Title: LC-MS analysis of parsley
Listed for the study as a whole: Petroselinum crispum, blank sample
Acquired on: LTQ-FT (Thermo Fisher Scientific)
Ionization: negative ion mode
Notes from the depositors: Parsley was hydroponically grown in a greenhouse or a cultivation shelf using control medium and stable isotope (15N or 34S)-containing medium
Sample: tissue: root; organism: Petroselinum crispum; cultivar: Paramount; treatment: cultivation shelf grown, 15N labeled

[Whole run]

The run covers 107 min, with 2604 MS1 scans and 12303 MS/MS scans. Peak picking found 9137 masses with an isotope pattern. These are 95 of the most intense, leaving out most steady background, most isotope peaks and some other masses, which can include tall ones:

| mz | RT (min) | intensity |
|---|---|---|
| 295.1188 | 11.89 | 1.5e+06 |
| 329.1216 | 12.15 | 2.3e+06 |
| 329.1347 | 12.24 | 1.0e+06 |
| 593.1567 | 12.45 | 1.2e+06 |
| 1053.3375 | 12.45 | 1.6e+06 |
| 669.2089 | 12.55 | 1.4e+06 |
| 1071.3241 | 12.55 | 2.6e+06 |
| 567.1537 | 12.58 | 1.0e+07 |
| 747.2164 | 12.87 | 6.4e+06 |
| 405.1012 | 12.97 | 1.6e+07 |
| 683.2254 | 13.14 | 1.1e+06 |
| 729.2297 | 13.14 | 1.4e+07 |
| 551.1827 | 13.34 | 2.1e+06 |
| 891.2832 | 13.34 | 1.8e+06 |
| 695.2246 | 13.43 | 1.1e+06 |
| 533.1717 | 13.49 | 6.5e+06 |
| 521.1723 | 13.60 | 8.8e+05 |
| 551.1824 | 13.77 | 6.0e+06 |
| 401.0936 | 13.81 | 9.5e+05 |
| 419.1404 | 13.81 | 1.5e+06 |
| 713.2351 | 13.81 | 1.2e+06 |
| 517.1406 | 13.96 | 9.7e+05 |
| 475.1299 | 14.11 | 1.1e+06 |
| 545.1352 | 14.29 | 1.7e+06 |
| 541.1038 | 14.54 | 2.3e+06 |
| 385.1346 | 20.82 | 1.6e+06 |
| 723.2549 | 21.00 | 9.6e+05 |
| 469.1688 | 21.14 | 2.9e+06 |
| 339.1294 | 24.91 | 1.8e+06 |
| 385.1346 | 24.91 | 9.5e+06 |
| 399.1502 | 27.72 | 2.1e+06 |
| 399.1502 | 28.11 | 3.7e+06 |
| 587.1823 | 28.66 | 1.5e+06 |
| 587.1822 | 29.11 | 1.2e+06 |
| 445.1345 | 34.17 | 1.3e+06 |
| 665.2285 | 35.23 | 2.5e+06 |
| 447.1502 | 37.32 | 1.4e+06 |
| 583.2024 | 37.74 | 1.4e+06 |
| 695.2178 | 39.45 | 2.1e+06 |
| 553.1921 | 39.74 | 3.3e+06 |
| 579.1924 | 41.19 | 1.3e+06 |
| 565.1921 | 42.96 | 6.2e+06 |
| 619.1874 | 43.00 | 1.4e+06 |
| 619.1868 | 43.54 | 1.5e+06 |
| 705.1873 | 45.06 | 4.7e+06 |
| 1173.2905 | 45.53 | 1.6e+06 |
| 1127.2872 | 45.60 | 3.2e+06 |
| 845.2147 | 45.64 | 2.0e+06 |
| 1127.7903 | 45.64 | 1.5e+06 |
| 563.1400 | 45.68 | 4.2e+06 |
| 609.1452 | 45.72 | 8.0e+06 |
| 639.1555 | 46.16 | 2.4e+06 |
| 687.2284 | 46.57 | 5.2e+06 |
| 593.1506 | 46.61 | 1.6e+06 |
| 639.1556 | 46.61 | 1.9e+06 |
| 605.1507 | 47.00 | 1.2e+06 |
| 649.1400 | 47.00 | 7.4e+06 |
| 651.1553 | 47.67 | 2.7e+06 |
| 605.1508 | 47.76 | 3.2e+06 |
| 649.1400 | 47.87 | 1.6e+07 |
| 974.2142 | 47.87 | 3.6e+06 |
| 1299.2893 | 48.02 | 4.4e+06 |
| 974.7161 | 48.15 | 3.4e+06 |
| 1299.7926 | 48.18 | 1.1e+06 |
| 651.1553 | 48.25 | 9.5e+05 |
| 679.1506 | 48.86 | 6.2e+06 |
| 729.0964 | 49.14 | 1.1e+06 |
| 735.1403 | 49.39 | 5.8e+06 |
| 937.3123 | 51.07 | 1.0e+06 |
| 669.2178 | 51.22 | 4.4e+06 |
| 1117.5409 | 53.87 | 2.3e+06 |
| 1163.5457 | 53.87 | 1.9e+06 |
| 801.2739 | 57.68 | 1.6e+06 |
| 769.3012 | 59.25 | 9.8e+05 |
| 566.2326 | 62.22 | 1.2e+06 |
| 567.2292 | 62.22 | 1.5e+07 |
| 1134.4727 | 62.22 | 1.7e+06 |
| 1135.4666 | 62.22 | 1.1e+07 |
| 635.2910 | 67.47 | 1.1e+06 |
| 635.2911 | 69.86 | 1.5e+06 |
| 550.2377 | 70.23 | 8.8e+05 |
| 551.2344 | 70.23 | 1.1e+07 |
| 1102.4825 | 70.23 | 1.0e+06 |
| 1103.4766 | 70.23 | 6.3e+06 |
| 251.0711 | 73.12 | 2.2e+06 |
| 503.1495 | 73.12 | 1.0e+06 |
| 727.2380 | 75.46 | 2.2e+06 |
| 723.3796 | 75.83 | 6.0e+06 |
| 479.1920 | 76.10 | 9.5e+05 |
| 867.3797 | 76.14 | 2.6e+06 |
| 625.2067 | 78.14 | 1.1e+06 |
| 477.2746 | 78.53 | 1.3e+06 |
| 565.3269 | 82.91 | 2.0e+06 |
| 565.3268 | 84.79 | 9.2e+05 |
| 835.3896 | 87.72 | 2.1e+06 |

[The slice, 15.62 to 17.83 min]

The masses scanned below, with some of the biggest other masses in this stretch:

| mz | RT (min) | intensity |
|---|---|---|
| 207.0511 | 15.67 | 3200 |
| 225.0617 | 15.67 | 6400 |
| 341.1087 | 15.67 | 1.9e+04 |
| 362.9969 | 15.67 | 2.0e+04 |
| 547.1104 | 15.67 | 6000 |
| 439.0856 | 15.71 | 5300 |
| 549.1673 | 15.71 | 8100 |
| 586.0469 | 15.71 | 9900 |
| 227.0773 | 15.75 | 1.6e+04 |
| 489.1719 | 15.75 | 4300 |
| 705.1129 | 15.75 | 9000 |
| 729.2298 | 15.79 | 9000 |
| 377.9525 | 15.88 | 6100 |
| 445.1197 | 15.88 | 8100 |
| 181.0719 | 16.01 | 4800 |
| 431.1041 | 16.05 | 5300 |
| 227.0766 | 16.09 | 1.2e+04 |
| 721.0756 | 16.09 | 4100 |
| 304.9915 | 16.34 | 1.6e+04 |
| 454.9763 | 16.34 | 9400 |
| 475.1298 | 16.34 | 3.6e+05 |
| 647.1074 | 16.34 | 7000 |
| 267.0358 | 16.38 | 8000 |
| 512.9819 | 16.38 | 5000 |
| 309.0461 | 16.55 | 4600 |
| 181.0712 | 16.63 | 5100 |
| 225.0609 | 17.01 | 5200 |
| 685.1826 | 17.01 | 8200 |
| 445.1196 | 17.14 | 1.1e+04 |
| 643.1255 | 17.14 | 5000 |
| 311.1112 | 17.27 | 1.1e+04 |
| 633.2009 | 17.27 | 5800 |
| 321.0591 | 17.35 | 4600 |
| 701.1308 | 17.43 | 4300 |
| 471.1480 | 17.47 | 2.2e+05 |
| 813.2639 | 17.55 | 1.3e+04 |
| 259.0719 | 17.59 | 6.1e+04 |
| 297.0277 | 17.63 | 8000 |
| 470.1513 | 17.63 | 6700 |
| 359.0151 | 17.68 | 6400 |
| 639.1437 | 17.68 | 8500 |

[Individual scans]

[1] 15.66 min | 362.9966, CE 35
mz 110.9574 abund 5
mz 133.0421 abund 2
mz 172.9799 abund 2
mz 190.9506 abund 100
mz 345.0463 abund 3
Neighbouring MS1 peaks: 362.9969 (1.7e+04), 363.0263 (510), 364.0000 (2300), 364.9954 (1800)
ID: Likely inorganic or metal-containing ion. Confidence 0.65.

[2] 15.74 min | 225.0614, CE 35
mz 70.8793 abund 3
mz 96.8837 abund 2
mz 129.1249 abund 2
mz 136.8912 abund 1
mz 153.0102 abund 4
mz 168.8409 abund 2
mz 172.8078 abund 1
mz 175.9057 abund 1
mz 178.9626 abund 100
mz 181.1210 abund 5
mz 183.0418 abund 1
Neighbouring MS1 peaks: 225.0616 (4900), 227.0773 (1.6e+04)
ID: Ion formula probably C7H13O8-. Another ion of the same compound would help confirm this. Much of the strong signal is not assigned to this ion.

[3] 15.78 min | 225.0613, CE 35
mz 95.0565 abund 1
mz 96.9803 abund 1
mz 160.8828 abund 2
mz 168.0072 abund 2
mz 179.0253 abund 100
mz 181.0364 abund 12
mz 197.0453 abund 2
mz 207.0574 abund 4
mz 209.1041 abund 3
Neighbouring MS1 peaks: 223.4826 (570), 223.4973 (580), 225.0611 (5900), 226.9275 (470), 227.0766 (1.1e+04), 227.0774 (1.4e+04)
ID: Ion formula probably C7H13O8-. Another ion of the same compound would help confirm this. Much of the strong signal is not assigned to this ion.

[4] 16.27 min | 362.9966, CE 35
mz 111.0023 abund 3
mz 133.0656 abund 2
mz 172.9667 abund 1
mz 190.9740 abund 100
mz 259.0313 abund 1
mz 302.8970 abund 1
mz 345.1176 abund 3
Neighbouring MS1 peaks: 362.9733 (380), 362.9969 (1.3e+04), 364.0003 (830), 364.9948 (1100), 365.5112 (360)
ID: Likely inorganic or metal-containing ion. This scan alone may not settle the call. Confidence 0.78.

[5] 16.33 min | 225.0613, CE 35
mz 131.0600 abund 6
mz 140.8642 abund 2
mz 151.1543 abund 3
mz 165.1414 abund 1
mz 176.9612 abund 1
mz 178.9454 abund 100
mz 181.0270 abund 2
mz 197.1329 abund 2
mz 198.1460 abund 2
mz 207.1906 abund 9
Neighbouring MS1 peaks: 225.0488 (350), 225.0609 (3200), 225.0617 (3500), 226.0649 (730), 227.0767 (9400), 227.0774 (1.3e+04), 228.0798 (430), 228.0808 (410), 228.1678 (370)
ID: Ion formula probably C7H13O8-. This scan alone may not settle the call. Much of the strong signal is not assigned to this ion.

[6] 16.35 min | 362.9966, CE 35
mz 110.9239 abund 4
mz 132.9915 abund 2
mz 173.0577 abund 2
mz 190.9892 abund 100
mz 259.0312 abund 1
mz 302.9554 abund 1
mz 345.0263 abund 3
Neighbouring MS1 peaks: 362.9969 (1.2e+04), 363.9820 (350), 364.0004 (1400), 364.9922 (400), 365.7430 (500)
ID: Likely inorganic or metal-containing ion. This scan alone may not settle the call. Confidence 0.78.

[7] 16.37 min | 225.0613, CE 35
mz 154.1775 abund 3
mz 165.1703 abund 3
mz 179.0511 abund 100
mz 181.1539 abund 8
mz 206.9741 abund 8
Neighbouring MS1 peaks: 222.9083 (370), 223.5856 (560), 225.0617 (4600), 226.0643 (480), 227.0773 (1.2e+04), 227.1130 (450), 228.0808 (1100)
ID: Ion formula probably C7H13O8-. Much of the strong signal is not assigned to this ion.

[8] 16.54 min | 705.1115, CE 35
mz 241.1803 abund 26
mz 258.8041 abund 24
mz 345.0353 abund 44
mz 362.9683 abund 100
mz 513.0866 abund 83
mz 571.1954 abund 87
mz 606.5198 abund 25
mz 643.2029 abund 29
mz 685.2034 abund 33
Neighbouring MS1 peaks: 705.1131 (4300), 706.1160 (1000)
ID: Formula only (level 4): ion C28H32BrF2N2O12-; adduct uncertain.
Peaks: 241.1803: C14H25O3-

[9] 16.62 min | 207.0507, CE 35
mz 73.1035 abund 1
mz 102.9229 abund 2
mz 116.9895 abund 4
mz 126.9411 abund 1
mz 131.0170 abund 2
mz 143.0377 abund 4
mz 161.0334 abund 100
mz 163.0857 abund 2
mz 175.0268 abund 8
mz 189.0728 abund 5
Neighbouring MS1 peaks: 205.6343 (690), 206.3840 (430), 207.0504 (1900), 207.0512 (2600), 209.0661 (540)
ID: Ion formula probably C7H11O7-. Much of the strong signal is not assigned to this ion.

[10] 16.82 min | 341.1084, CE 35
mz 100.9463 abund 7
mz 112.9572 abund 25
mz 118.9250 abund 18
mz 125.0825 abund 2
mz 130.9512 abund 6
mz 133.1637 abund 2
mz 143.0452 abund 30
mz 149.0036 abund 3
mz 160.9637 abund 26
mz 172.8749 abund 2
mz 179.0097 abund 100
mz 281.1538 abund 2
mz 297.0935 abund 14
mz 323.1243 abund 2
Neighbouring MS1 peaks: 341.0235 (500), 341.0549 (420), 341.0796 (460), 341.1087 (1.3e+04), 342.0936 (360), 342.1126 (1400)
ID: Ion formula probably C12H21O11-. This scan alone may not settle the call. Much of the strong signal is not assigned to this ion.

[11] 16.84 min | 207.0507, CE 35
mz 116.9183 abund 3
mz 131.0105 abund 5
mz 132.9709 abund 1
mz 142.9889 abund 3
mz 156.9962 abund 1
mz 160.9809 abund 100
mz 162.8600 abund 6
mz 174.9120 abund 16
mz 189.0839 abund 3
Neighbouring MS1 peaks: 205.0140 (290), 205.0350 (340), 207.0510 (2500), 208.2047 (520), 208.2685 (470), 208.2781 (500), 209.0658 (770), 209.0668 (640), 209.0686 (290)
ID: Ion formula probably C7H11O7-. Much of the strong signal is not assigned to this ion.

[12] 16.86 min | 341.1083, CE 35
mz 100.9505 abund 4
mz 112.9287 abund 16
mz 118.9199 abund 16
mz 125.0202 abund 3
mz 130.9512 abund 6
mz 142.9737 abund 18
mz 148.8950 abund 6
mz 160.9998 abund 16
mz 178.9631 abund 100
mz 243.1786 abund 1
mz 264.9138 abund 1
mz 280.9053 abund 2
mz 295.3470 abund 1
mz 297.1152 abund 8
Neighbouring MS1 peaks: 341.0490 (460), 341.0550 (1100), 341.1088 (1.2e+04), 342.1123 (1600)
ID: Ion formula probably C12H21O11-. This scan alone may not settle the call. Much of the strong signal is not assigned to this ion.

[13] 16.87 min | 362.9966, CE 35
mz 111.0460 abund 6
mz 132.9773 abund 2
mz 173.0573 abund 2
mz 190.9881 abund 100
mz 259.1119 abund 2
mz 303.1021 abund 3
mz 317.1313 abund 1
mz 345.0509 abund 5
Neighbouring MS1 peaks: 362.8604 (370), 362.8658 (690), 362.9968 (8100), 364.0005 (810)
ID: Likely inorganic or metal-containing ion. This scan alone may not settle the call. Confidence 0.78.

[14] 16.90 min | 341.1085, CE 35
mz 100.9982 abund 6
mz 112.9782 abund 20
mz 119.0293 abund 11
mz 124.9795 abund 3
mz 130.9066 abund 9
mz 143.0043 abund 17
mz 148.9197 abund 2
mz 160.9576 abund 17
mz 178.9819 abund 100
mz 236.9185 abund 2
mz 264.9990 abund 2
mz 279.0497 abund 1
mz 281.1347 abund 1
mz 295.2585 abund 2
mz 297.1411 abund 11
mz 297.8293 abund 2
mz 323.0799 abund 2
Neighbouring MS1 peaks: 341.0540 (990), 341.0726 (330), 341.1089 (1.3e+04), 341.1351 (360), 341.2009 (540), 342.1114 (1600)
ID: Ion formula probably C12H21O11-. This scan alone may not settle the call.

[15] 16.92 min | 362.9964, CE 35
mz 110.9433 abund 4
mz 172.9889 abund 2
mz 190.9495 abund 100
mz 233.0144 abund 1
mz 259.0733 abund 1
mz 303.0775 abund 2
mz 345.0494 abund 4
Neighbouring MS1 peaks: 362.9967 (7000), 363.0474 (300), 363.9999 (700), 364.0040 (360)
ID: Likely inorganic or metal-containing ion. This scan alone may not settle the call. Confidence 0.78.

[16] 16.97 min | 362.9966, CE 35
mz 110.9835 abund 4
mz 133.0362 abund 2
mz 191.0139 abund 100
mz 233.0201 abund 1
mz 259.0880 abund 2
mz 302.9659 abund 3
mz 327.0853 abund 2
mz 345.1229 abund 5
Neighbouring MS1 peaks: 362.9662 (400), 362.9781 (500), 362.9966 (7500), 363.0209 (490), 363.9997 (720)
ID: Likely inorganic or metal-containing ion. This scan alone may not settle the call. Confidence 0.78.

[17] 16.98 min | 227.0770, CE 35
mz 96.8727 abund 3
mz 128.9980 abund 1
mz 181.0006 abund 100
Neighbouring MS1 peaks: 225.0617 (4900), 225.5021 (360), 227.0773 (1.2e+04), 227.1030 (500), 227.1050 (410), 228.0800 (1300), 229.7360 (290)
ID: Ion formula probably C7H15O8-. Another ion of the same compound would help confirm this. Much of the strong signal is not assigned to this ion.

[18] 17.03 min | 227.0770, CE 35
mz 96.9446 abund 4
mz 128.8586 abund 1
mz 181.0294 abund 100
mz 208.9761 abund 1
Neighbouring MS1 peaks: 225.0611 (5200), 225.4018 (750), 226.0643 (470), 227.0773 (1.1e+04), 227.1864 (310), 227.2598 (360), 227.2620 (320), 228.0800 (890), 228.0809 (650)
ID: Ion formula probably C7H15O8-. Another ion of the same compound would help confirm this. Much of the strong signal is not assigned to this ion.

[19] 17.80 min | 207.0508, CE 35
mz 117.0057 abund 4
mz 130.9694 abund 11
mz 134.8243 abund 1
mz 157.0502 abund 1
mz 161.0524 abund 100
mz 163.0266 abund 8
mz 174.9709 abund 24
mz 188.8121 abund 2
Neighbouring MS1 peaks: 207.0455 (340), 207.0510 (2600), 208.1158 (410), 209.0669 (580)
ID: The ion is C7H11O7-. This scan alone may not settle the call. Much of the strong signal is not assigned to this ion.

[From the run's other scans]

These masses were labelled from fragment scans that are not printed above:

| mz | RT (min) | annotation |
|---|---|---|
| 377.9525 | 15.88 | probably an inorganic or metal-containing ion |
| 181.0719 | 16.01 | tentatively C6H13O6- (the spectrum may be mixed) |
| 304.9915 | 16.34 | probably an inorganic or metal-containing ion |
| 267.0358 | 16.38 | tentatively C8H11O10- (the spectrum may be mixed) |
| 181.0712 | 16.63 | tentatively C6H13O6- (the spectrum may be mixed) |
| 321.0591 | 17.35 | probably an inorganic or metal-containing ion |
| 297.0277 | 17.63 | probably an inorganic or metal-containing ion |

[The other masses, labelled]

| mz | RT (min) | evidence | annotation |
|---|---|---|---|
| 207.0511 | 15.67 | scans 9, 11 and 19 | tentatively C7H11O7- (the spectrum may be mixed) |
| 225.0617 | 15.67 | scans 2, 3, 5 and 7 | tentatively C7H13O8- (the spectrum may be mixed) |
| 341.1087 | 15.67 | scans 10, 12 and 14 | tentatively C12H21O11- (the spectrum may be mixed) |
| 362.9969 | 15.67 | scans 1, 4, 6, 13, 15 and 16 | probably an inorganic or metal-containing ion |
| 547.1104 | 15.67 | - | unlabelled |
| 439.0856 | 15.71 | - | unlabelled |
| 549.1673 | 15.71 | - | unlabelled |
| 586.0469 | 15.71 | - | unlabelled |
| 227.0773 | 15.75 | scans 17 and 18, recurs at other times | tentatively C7H15O8- (the spectrum may be mixed) (perhaps background, or a peak's tail) |
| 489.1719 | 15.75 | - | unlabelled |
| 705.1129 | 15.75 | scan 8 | C28H32BrF2N2O12- |
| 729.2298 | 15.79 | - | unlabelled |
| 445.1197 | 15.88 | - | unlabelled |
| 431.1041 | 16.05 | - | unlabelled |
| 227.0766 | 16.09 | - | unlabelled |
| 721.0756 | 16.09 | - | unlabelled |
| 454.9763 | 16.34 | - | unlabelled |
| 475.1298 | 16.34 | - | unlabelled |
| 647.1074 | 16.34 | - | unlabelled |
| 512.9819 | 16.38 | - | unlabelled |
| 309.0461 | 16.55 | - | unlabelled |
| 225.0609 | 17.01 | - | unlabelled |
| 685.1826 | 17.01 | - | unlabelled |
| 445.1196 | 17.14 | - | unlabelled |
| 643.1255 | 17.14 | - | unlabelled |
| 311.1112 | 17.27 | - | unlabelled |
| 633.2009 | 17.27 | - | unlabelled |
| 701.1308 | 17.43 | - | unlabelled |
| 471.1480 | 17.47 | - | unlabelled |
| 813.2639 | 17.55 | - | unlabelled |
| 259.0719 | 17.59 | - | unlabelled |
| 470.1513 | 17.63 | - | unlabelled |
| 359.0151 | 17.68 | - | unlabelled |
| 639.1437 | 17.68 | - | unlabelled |